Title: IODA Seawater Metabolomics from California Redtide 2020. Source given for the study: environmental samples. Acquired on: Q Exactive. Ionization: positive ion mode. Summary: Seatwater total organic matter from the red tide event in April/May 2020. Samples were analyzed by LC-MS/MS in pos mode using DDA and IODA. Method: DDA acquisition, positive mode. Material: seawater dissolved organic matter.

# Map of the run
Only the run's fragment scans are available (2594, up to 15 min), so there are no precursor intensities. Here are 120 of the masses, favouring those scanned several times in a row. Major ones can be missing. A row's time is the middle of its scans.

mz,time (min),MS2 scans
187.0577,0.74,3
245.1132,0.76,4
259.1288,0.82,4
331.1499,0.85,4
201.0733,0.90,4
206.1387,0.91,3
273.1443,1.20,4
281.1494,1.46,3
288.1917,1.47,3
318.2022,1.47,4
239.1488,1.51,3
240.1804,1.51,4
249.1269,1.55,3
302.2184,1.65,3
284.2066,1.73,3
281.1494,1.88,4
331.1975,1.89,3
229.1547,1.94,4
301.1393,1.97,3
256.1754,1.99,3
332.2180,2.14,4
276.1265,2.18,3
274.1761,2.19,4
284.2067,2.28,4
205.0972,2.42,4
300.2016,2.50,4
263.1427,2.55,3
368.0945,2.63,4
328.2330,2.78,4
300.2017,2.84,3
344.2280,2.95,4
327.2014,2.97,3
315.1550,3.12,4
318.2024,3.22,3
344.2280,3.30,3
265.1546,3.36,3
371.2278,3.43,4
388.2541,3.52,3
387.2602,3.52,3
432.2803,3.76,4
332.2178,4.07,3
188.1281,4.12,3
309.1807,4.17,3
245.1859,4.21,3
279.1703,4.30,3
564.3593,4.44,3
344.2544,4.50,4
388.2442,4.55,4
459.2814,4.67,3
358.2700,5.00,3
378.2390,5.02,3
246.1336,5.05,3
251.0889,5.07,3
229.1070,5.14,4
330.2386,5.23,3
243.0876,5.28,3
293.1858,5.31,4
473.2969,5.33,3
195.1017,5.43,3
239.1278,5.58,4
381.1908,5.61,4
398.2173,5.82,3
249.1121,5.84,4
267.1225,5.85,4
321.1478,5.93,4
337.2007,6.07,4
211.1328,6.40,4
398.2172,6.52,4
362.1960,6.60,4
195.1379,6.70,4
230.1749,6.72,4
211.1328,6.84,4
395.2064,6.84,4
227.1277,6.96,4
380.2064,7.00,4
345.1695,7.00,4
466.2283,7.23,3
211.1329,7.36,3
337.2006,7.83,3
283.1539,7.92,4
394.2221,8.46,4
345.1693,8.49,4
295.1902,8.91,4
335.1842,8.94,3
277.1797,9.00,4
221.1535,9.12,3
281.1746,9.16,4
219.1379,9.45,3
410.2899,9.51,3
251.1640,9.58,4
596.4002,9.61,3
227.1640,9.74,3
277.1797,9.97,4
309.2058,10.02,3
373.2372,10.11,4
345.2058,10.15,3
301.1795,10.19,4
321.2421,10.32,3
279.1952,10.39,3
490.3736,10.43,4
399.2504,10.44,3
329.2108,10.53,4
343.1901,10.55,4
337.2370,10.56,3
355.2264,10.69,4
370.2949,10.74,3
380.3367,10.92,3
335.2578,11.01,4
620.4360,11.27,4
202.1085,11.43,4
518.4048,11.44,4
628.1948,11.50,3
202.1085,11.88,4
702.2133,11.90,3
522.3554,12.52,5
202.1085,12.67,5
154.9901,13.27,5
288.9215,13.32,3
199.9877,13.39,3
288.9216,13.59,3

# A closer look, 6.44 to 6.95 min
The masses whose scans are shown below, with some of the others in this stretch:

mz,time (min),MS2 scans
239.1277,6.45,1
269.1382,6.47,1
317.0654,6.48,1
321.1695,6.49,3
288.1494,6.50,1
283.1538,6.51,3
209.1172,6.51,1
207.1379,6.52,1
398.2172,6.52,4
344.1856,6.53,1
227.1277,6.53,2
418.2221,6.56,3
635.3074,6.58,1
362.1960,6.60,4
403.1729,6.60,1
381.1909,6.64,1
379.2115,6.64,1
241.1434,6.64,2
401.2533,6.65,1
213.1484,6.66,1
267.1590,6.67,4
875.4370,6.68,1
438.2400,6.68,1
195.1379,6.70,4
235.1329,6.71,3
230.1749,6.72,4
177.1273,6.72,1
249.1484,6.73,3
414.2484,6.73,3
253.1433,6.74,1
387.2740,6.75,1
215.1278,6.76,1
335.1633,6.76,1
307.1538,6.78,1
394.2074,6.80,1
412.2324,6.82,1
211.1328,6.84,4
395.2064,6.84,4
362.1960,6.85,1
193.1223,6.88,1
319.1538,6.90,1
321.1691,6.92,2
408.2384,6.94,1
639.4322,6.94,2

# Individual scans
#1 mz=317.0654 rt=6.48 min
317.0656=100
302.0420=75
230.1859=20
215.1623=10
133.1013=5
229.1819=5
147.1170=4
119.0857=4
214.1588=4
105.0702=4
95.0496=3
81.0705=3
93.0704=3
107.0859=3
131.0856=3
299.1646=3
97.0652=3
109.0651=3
The ion is C16H13O7+.
Annotated peaks: 95.0496 C6H7O+; 105.0702 C8H9+; 302.0420 C15H10O7+•; 317.0656 C16H13O7+ precursor

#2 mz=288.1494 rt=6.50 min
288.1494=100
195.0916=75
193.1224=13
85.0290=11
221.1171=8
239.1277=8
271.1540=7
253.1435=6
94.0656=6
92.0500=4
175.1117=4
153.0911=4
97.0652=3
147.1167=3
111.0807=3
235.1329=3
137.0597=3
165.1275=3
Likely formula C19H17N3 ([M+H]+, ion C19H18N3+).
Annotated peaks: 92.0500 C6H6N+; 94.0656 C6H8N+; 195.0916 C13H11N2+ loss of C6H7N; 288.1494 C19H18N3+ precursor

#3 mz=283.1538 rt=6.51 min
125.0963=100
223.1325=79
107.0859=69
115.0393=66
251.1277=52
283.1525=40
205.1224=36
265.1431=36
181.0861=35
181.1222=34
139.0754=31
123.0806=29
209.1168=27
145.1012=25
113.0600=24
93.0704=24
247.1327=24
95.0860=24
Likely formula C15H22O5 ([M+H]+, ion C15H23O5+).
Annotated peaks: 93.0704 C7H9+; 95.0860 C7H11+; 107.0859 C8H11+; 113.0600 C6H9O2+; 115.0393 C5H7O3+; 125.0963 C8H13O+; 139.0754 C8H11O2+; 181.0861 C10H13O3+; 181.1222 C11H17O2+; 205.1224 C13H17O2+ loss of C2H6O3; 209.1168 C12H17O3+ loss of C3H6O2; 223.1325 C13H19O3+ loss of C2H4O2; 247.1327 C15H19O3+ loss of 2 H2O; 251.1277 C14H19O4+ loss of CH4O; 265.1431 C15H21O4+ loss of H2O; 283.1525 C15H23O5+ precursor

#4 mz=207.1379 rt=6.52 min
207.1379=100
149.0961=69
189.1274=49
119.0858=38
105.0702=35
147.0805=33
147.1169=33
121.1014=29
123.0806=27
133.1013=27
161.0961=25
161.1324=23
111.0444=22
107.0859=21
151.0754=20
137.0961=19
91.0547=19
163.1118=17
The ion is C13H19O2+.
Annotated peaks: 91.0547 C7H7+; 105.0702 C8H9+; 107.0859 C8H11+; 111.0444 C6H7O2+ loss of C7H12; 119.0858 C9H11+ loss of C4H8O2; 137.0961 C9H13O+ loss of C4H6O; 147.0805 C10H11O+ loss of C3H8O; 147.1169 C11H15+ loss of C2H4O2; 149.0961 C10H13O+ loss of C3H6O; 151.0754 C9H11O2+ loss of C4H8; 161.0961 C11H13O+ loss of C2H6O; 161.1324 C12H17+ loss of CH2O2; 163.1118 C11H15O+ loss of C2H4O; 189.1274 C13H17O+ loss of H2O; 207.1379 C13H19O2+ precursor

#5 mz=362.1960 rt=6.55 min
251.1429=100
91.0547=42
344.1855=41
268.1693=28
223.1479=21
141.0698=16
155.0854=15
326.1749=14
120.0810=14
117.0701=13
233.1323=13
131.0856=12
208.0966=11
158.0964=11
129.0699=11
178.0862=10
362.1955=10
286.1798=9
The ion is C20H28NO5+.
Annotated peaks: 91.0547 C7H7+; 117.0701 C9H9+; 120.0810 C8H10N+; 129.0699 C10H9+; 141.0698 C11H9+; 155.0854 C12H11+; 158.0964 C11H12N+; 178.0862 C10H12NO2+; 208.0966 C11H14NO3+; 223.1479 C17H19+; 233.1323 C18H17+; 251.1429 C18H19O+; 268.1693 C18H22NO+ loss of C2H6O4; 286.1798 C18H24NO2+ loss of C2H4O3; 326.1749 C20H24NO3+ loss of 2 H2O; 344.1855 C20H26NO4+ loss of H2O; 362.1955 C20H28NO5+ precursor

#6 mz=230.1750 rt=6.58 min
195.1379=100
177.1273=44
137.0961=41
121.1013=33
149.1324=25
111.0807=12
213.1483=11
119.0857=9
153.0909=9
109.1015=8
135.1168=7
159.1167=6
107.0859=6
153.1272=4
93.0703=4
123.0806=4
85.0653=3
Likely formula C12H20O3 ([M+NH4]+, ion C12H24NO3+). Likely class: Lactones.
Annotated peaks: 107.0859 C8H11+; 109.1015 C8H13+; 111.0807 C7H11O+; 119.0857 C9H11+; 135.1168 C10H15+; 137.0961 C9H13O+; 149.1324 C11H17+; 153.0909 C9H13O2+; 153.1272 C10H17O+ loss of C2H7NO2; 159.1167 C12H15+; 177.1273 C12H17O+ loss of 2 H2O + NH3; 195.1379 C12H19O2+ loss of H2O + NH3; 213.1483 C12H21O3+ loss of NH3

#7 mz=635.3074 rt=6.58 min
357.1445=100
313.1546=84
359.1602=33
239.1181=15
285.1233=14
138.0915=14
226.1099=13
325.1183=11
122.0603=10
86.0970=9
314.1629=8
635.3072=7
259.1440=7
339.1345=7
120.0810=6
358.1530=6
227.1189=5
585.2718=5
Likely formula C34H42N4O8 ([M+H]+, ion C34H43N4O8+). Likely class: Tetrapyrroles and derivatives.
Annotated peaks: 86.0970 C5H12N+; 120.0810 C8H10N+; 122.0603 C7H8NO+; 138.0915 C8H12NO+; 226.1099 C14H14N2O+•; 227.1189 C14H15N2O+; 239.1181 C15H15N2O+; 259.1440 C15H19N2O2+; 285.1233 C16H17N2O3+; 313.1546 C18H21N2O3+; 325.1183 C18H17N2O4+; 339.1345 C19H19N2O4+; 357.1445 C19H21N2O5+; 359.1602 C19H23N2O5+; 585.2718 C33H37N4O6+; 635.3072 C34H43N4O8+ precursor

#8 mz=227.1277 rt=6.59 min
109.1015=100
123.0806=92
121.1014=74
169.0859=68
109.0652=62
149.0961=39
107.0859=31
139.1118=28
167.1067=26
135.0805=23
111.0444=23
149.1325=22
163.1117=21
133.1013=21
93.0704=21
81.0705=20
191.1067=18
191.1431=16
The ion is C12H19O4+.
Annotated peaks: 81.0705 C6H9+; 93.0704 C7H9+; 107.0859 C8H11+; 109.0652 C7H9O+; 109.1015 C8H13+; 111.0444 C6H7O2+; 139.1118 C9H15O+ loss of C3H4O3; 149.0961 C10H13O+ loss of C2H6O3; 149.1325 C11H17+ loss of CH2O4; 163.1117 C11H15O+ loss of CH2O2 + H2O; 167.1067 C10H15O2+ loss of C2H4O2; 169.0859 C9H13O3+ loss of C3H6O; 191.1067 C12H15O2+ loss of 2 H2O

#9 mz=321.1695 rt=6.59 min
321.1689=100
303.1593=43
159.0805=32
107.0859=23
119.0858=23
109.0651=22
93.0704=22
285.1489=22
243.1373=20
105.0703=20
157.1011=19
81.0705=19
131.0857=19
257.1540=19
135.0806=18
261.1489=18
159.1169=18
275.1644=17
The ion is C18H25O5+.
Annotated peaks: 81.0705 C6H9+; 93.0704 C7H9+; 105.0703 C8H9+; 107.0859 C8H11+; 109.0651 C7H9O+; 119.0858 C9H11+; 157.1011 C12H13+; 159.0805 C11H11O+; 159.1169 C12H15+; 243.1373 C16H19O2+ loss of C2H6O3; 257.1540 C17H21O2+ loss of CH2O2 + H2O; 261.1489 C16H21O3+ loss of C2H4O2; 275.1644 C17H23O3+ loss of CH2O2; 285.1489 C18H21O3+ loss of 2 H2O; 303.1593 C18H23O4+ loss of H2O; 321.1689 C18H25O5+ precursor

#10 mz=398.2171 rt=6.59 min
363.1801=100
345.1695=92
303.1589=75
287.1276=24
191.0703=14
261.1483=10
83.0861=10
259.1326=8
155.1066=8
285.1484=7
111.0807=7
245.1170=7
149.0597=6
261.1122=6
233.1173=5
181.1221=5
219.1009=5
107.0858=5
Likely formula C20H28O7 ([M+NH4]+, ion C20H32NO7+).
Annotated peaks: 83.0861 C6H11+; 107.0858 C8H11+; 111.0807 C7H11O+; 149.0597 C9H9O2+; 155.1066 C9H15O2+; 181.1221 C11H17O2+; 191.0703 C11H11O3+; 219.1009 C13H15O3+; 233.1173 C14H17O3+; 261.1483 C16H21O3+; 285.1484 C18H21O3+; 287.1276 C17H19O4+; 303.1589 C18H23O4+; 345.1695 C20H25O5+ loss of 2 H2O + NH3; 363.1801 C20H27O6+ loss of H2O + NH3

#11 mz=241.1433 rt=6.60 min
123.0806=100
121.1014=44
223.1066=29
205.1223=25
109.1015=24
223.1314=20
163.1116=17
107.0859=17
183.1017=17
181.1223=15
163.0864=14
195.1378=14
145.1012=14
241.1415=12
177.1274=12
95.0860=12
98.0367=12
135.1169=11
Likely formula C13H20O4 ([M+H]+, ion C13H21O4+).
Annotated peaks: 95.0860 C7H11+; 107.0859 C8H11+; 109.1015 C8H13+; 135.1169 C10H15+; 163.1116 C11H15O+ loss of C2H6O3; 177.1274 C12H17O+ loss of CH2O2 + H2O; 181.1223 C11H17O2+ loss of C2H4O2; 183.1017 C10H15O3+ loss of C3H6O; 195.1378 C12H19O2+ loss of CH2O2; 205.1223 C13H17O2+ loss of 2 H2O; 241.1415 C13H21O4+ precursor

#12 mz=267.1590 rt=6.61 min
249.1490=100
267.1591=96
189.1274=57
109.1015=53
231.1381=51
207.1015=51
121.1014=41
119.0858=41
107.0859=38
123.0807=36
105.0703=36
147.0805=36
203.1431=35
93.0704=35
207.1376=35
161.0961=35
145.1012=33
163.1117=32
The ion is C15H23O4+.
Annotated peaks: 93.0704 C7H9+; 105.0703 C8H9+; 107.0859 C8H11+; 109.1015 C8H13+; 119.0858 C9H11+; 147.0805 C10H11O+; 161.0961 C11H13O+; 163.1117 C11H15O+; 189.1274 C13H17O+ loss of C2H6O3; 203.1431 C14H19O+ loss of CH2O2 + H2O; 207.1015 C12H15O3+ loss of C3H8O; 207.1376 C13H19O2+ loss of C2H4O2; 231.1381 C15H19O2+ loss of 2 H2O; 249.1490 C15H21O3+ loss of H2O; 267.1591 C15H23O4+ precursor

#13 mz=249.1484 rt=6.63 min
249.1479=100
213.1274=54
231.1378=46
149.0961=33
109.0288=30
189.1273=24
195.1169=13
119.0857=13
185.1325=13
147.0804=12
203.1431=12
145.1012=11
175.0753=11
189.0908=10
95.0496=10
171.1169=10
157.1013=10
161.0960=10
The ion is C15H21O3+.
Annotated peaks: 95.0496 C6H7O+; 109.0288 C6H5O2+; 119.0857 C9H11+; 147.0804 C10H11O+; 149.0961 C10H13O+; 157.1013 C12H13+ loss of C3H8O3; 161.0960 C11H13O+ loss of C4H8O2; 171.1169 C13H15+ loss of C2H6O3; 175.0753 C11H11O2+ loss of C4H10O; 185.1325 C14H17+ loss of CH2O2 + H2O; 189.0908 C12H13O2+ loss of C3H8O; 189.1273 C13H17O+ loss of C2H4O2; 195.1169 C15H15+ loss of 3 H2O; 203.1431 C14H19O+ loss of CH2O2; 213.1274 C15H17O+ loss of 2 H2O; 231.1378 C15H19O2+ loss of H2O; 249.1479 C15H21O3+ precursor

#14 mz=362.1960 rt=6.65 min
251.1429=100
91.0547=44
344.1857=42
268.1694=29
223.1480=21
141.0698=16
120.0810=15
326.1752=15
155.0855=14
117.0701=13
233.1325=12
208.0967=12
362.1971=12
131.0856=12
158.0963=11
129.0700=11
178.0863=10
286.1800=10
The ion is C20H28NO5+.
Annotated peaks: 91.0547 C7H7+; 117.0701 C9H9+; 120.0810 C8H10N+; 129.0700 C10H9+; 141.0698 C11H9+; 155.0855 C12H11+; 158.0963 C11H12N+; 178.0863 C10H12NO2+; 208.0967 C11H14NO3+; 223.1480 C17H19+; 233.1325 C18H17+; 251.1429 C18H19O+; 268.1694 C18H22NO+ loss of C2H6O4; 286.1800 C18H24NO2+ loss of C2H4O3; 326.1752 C20H24NO3+ loss of 2 H2O; 344.1857 C20H26NO4+ loss of H2O; 362.1971 C20H28NO5+ precursor

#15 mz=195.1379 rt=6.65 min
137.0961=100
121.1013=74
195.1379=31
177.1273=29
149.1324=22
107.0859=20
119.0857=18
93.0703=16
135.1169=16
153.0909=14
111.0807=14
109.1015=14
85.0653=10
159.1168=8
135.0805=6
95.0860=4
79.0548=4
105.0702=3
Elutes with scan 6, and together they fit one molecule, C12H20O3, as [M+NH4]+ there and [M+H-H2O]+ here. The ion is then C12H19O2+.
Annotated peaks: 85.0653 C5H9O+; 93.0703 C7H9+; 95.0860 C7H11+; 107.0859 C8H11+ loss of C4H8O2; 109.1015 C8H13+ loss of C4H6O2; 111.0807 C7H11O+ loss of C5H8O; 119.0857 C9H11+ loss of C3H8O2; 135.1169 C10H15+ loss of C2H4O2; 137.0961 C9H13O+ loss of C3H6O; 149.1324 C11H17+ loss of CH2O2; 153.0909 C9H13O2+ loss of C3H6; 159.1168 C12H15+ loss of 2 H2O; 177.1273 C12H17O+ loss of H2O; 195.1379 C12H19O2+ precursor

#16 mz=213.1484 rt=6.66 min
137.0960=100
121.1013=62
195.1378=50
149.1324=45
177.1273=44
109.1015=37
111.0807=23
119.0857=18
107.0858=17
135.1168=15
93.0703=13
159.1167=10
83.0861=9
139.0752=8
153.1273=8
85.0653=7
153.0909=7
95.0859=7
Appears at about the same time as scan 6, and the two masses fit one molecule, C12H20O3, as [M+NH4]+ there and [M+H]+ here. That would make the ion C12H21O3+.
Annotated peaks: 83.0861 C6H11+; 85.0653 C5H9O+; 93.0703 C7H9+; 95.0859 C7H11+; 107.0858 C8H11+; 109.1015 C8H13+; 111.0807 C7H11O+; 119.0857 C9H11+; 135.1168 C10H15+ loss of C2H6O3; 137.0960 C9H13O+ loss of C3H8O2; 139.0752 C8H11O2+ loss of C4H10O; 153.0909 C9H13O2+ loss of C3H8O; 153.1273 C10H17O+ loss of C2H4O2; 177.1273 C12H17O+ loss of 2 H2O; 195.1378 C12H19O2+ loss of H2O

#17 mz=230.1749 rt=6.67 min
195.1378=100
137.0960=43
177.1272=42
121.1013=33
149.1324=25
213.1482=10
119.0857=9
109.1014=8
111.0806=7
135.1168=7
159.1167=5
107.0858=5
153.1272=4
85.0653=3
Likely formula C12H20O3 ([M+NH4]+, ion C12H24NO3+). Likely class: Lactones.
Annotated peaks: 107.0858 C8H11+; 109.1014 C8H13+; 111.0806 C7H11O+; 119.0857 C9H11+; 135.1168 C10H15+; 137.0960 C9H13O+; 149.1324 C11H17+; 153.1272 C10H17O+ loss of C2H7NO2; 159.1167 C12H15+; 177.1272 C12H17O+ loss of 2 H2O + NH3; 195.1378 C12H19O2+ loss of H2O + NH3; 213.1482 C12H21O3+ loss of NH3

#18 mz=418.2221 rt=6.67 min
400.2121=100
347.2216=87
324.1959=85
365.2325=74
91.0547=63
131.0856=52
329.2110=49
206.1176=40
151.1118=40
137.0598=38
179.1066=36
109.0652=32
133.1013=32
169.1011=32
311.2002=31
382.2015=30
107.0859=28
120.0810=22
The ion is C23H32NO6+.
Annotated peaks: 91.0547 C7H7+; 107.0859 C8H11+; 109.0652 C7H9O+; 120.0810 C8H10N+; 137.0598 C8H9O2+; 151.1118 C10H15O+; 169.1011 C13H13+; 179.1066 C11H15O2+; 206.1176 C12H16NO2+; 311.2002 C21H27O2+; 324.1959 C21H26NO2+ loss of C2H6O4; 329.2110 C21H29O3+ loss of C2H3NO3; 347.2216 C21H31O4+ loss of C2HNO2; 382.2015 C23H28NO4+ loss of 2 H2O; 400.2121 C23H30NO5+ loss of H2O

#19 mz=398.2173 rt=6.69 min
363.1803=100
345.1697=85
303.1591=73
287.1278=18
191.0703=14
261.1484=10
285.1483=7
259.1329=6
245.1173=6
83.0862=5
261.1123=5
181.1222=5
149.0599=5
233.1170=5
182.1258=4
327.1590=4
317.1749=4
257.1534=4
Likely formula C20H28O7 ([M+NH4]+, ion C20H32NO7+).
Annotated peaks: 83.0862 C6H11+; 149.0599 C9H9O2+; 181.1222 C11H17O2+; 191.0703 C11H11O3+; 233.1170 C14H17O3+; 261.1484 C16H21O3+; 285.1483 C18H21O3+; 287.1278 C17H19O4+; 303.1591 C18H23O4+; 345.1697 C20H25O5+ loss of 2 H2O + NH3; 363.1803 C20H27O6+ loss of H2O + NH3

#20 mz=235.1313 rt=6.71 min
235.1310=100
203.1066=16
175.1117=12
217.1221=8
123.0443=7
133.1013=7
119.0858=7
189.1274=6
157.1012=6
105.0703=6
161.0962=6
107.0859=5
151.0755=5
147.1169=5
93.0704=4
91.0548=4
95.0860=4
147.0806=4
Neutral losses: H2O to 217.1221, CH4O to 203.1066. Low-mass fragments fit 157.1012 C12H13+, 147.1169 C11H15+, 123.0443 C7H7O2+, 119.0858 C9H11+, 107.0859 C8H11+, 95.0860 C7H11+, 93.0704 C7H9+.

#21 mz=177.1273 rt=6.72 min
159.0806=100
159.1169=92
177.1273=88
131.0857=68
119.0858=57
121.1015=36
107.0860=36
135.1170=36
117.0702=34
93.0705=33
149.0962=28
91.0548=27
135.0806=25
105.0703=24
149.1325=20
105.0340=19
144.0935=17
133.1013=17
The ion is C12H17O+. May be an in-source fragment.
Annotated peaks: 91.0548 C7H7+ loss of C5H10O; 93.0705 C7H9+ loss of C5H8O; 105.0340 C7H5O+ loss of C5H12; 105.0703 C8H9+ loss of C4H8O; 107.0860 C8H11+ loss of C4H6O; 117.0702 C9H9+ loss of C3H8O; 119.0858 C9H11+ loss of C3H6O; 135.1170 C10H15+ loss of C2H2O; 144.0935 C11H12+•; 149.0962 C10H13O+ loss of C2H4; 149.1325 C11H17+ loss of CO; 159.1169 C12H15+ loss of H2O; 177.1273 C12H17O+ precursor

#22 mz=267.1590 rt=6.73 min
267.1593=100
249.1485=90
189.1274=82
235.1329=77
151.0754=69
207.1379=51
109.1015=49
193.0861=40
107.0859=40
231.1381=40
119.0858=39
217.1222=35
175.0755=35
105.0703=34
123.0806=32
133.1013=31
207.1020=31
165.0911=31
The ion is C15H23O4+.
Annotated peaks: 105.0703 C8H9+; 107.0859 C8H11+; 109.1015 C8H13+; 119.0858 C9H11+; 151.0754 C9H11O2+; 165.0911 C10H13O2+; 189.1274 C13H17O+ loss of C2H6O3; 193.0861 C11H13O3+ loss of C4H10O; 207.1020 C12H15O3+ loss of C3H8O; 207.1379 C13H19O2+ loss of C2H4O2; 217.1222 C14H17O2+; 231.1381 C15H19O2+ loss of 2 H2O; 235.1329 C14H19O3+ loss of CH4O; 249.1485 C15H21O3+ loss of H2O; 267.1593 C15H23O4+ precursor

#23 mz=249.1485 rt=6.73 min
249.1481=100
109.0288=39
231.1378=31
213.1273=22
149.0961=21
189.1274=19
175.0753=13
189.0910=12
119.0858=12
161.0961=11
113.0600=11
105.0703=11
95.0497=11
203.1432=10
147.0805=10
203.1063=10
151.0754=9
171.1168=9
The ion is C15H21O3+.
Annotated peaks: 95.0497 C6H7O+; 105.0703 C8H9+; 109.0288 C6H5O2+; 113.0600 C6H9O2+; 119.0858 C9H11+; 147.0805 C10H11O+; 149.0961 C10H13O+; 151.0754 C9H11O2+ loss of C6H10O; 161.0961 C11H13O+ loss of C4H8O2; 171.1168 C13H15+ loss of C2H6O3; 175.0753 C11H11O2+ loss of C4H10O; 189.0910 C12H13O2+ loss of C3H8O; 189.1274 C13H17O+ loss of C2H4O2; 203.1063 C13H15O2+ loss of C2H6O; 203.1432 C14H19O+ loss of CH2O2; 213.1273 C15H17O+ loss of 2 H2O; 231.1378 C15H19O2+ loss of H2O; 249.1481 C15H21O3+ precursor

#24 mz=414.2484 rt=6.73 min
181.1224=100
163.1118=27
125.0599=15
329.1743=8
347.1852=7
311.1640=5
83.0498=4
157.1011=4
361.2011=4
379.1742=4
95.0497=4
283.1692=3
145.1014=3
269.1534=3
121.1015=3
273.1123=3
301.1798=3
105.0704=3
Likely formula C21H32O7 ([M+NH4]+, ion C21H36NO7+).
Annotated peaks: 125.0599 C7H9O2+; 163.1118 C11H15O+; 181.1224 C11H17O2+; 311.1640 C20H23O3+; 329.1743 C20H25O4+; 347.1852 C20H27O5+

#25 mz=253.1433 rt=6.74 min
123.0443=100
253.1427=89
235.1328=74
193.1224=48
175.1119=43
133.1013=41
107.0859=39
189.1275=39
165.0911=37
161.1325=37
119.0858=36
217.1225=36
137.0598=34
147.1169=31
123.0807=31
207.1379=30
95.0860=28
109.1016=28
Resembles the [M+H-H2O]+ spectrum of artemisinin (CC1CCC2C(C)C(=O)OC3OC4(C)CCC1C32OO4, m/z 265.1434); the precursor differs by -C. That gives C14H21O4+. The scaffold is a hypothesis.
Annotated peaks: 95.0860 C7H11+; 107.0859 C8H11+; 109.1016 C8H13+; 119.0858 C9H11+; 147.1169 C11H15+; 161.1325 C12H17+ loss of C2H4O4; 165.0911 C10H13O2+ loss of C4H8O2; 175.1119 C12H15O+ loss of C2H6O3; 189.1275 C13H17O+ loss of CH2O2 + H2O; 193.1224 C12H17O2+ loss of C2H4O2; 207.1379 C13H19O2+ loss of CH2O2; 217.1225 C14H17O2+ loss of 2 H2O; 235.1328 C14H19O3+ loss of H2O; 253.1427 C14H21O4+ precursor

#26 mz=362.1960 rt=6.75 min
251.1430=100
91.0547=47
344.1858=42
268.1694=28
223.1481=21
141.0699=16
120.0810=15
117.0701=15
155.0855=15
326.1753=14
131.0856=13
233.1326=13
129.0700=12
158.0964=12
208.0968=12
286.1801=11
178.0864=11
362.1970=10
The ion is C20H28NO5+.
Annotated peaks: 91.0547 C7H7+; 117.0701 C9H9+; 120.0810 C8H10N+; 129.0700 C10H9+; 141.0699 C11H9+; 155.0855 C12H11+; 158.0964 C11H12N+; 178.0864 C10H12NO2+; 208.0968 C11H14NO3+; 223.1481 C17H19+; 233.1326 C18H17+; 251.1430 C18H19O+; 268.1694 C18H22NO+ loss of C2H6O4; 286.1801 C18H24NO2+ loss of C2H4O3; 326.1753 C20H24NO3+ loss of 2 H2O; 344.1858 C20H26NO4+ loss of H2O; 362.1970 C20H28NO5+ precursor

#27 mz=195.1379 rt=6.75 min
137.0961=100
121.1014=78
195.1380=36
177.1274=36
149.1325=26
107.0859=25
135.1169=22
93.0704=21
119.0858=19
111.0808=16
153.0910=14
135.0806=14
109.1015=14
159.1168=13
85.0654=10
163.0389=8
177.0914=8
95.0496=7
Elutes with scan 6, and together they fit one molecule, C12H20O3, as [M+NH4]+ there and [M+H-H2O]+ here. That would make the ion C12H19O2+.
Annotated peaks: 85.0654 C5H9O+; 93.0704 C7H9+; 95.0496 C6H7O+; 107.0859 C8H11+ loss of C4H8O2; 109.1015 C8H13+ loss of C4H6O2; 111.0808 C7H11O+ loss of C5H8O; 119.0858 C9H11+ loss of C3H8O2; 135.1169 C10H15+ loss of C2H4O2; 137.0961 C9H13O+ loss of C3H6O; 149.1325 C11H17+ loss of CH2O2; 153.0910 C9H13O2+ loss of C3H6; 159.1168 C12H15+ loss of 2 H2O; 177.1274 C12H17O+ loss of H2O; 195.1380 C12H19O2+ precursor

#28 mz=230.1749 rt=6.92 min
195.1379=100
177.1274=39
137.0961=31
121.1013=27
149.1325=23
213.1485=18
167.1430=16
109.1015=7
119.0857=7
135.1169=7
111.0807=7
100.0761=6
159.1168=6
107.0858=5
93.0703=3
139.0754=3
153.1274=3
The ion is C12H24NO3+. Likely class: Lactones.
Annotated peaks: 107.0858 C8H11+; 109.1015 C8H13+; 111.0807 C7H11O+; 119.0857 C9H11+; 135.1169 C10H15+; 137.0961 C9H13O+; 149.1325 C11H17+; 159.1168 C12H15+; 167.1430 C11H19O+ loss of CH5NO2; 177.1274 C12H17O+ loss of 2 H2O + NH3; 195.1379 C12H19O2+ loss of H2O + NH3; 213.1485 C12H21O3+ loss of NH3

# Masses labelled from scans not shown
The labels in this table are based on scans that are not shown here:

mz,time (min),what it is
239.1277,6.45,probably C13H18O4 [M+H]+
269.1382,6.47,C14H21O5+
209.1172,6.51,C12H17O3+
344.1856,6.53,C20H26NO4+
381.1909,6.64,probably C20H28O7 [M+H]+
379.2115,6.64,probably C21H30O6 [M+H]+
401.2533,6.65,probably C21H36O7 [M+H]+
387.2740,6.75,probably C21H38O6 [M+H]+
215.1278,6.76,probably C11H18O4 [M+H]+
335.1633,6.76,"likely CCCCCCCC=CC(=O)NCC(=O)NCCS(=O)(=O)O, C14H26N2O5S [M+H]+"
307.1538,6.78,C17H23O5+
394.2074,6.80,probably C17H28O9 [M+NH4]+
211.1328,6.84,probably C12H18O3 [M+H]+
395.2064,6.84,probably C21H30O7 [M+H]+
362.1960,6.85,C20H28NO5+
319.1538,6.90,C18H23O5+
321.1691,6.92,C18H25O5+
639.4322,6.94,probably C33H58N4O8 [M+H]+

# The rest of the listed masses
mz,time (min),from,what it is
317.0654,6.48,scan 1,C16H13O7+
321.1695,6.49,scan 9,C18H25O5+
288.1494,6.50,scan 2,probably C19H17N3 [M+H]+
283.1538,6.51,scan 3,probably C15H22O5 [M+H]+
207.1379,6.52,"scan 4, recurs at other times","C13H19O2+ (perhaps background, or a peak's tail)"
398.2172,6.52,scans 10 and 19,probably C20H28O7 [M+NH4]+
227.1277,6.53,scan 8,C12H19O4+
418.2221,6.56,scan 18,C23H32NO6+
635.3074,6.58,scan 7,probably C34H42N4O8 [M+H]+
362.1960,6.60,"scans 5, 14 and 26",C20H28NO5+
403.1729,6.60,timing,probably [M+Na]+ of the molecule that gives 398.2172 (C20H28O7)
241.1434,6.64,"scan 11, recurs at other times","probably C13H20O4 [M+H]+ (perhaps background, or a peak's tail)"
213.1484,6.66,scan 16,probably C12H20O3 [M+H]+
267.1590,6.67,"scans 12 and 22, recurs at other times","C15H23O4+ (perhaps background, or a peak's tail)"
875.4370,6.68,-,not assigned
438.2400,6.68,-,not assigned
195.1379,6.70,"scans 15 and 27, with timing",probably [M+H-H2O]+ of the molecule that gives 213.1484 (C12H20O3)
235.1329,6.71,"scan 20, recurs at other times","not assigned (perhaps background, or a peak's tail)"
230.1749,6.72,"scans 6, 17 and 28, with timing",probably [M+NH4]+ of the molecule that gives 213.1484 (C12H20O3)
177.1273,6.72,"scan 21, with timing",probably [M+H-2H2O]+ of the molecule that gives 213.1484 (C12H20O3)
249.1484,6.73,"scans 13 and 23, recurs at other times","C15H21O3+ (perhaps background, or a peak's tail)"
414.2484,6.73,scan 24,probably C21H32O7 [M+NH4]+
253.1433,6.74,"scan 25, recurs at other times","C14H21O4+ (perhaps background, or a peak's tail)"
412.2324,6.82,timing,probably [M+NH4]+ of the molecule that gives 395.2064 (C21H30O7)
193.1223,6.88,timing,probably [M+H-H2O]+ of the molecule that gives 211.1328 (C12H18O3)
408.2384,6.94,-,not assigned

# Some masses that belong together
- At 6.52 min, 2 masses probably come from one molecule, C20H28O7: 398.2172 [M+NH4]+ and 403.1729 [M+Na]+.
- At 6.66 min, 4 masses probably come from one molecule, C12H20O3: 213.1484 [M+H]+, 230.1749 [M+NH4]+, 195.1379 [M+H-H2O]+ and 177.1273 [M+H-2H2O]+.
- At 6.84 min, 2 masses probably come from one molecule, C12H18O3: 211.1328 [M+H]+ and 193.1223 [M+H-H2O]+.
- At 6.84 min, 2 masses probably come from one molecule, C21H30O7: 395.2064 [M+H]+ and 412.2324 [M+NH4]+.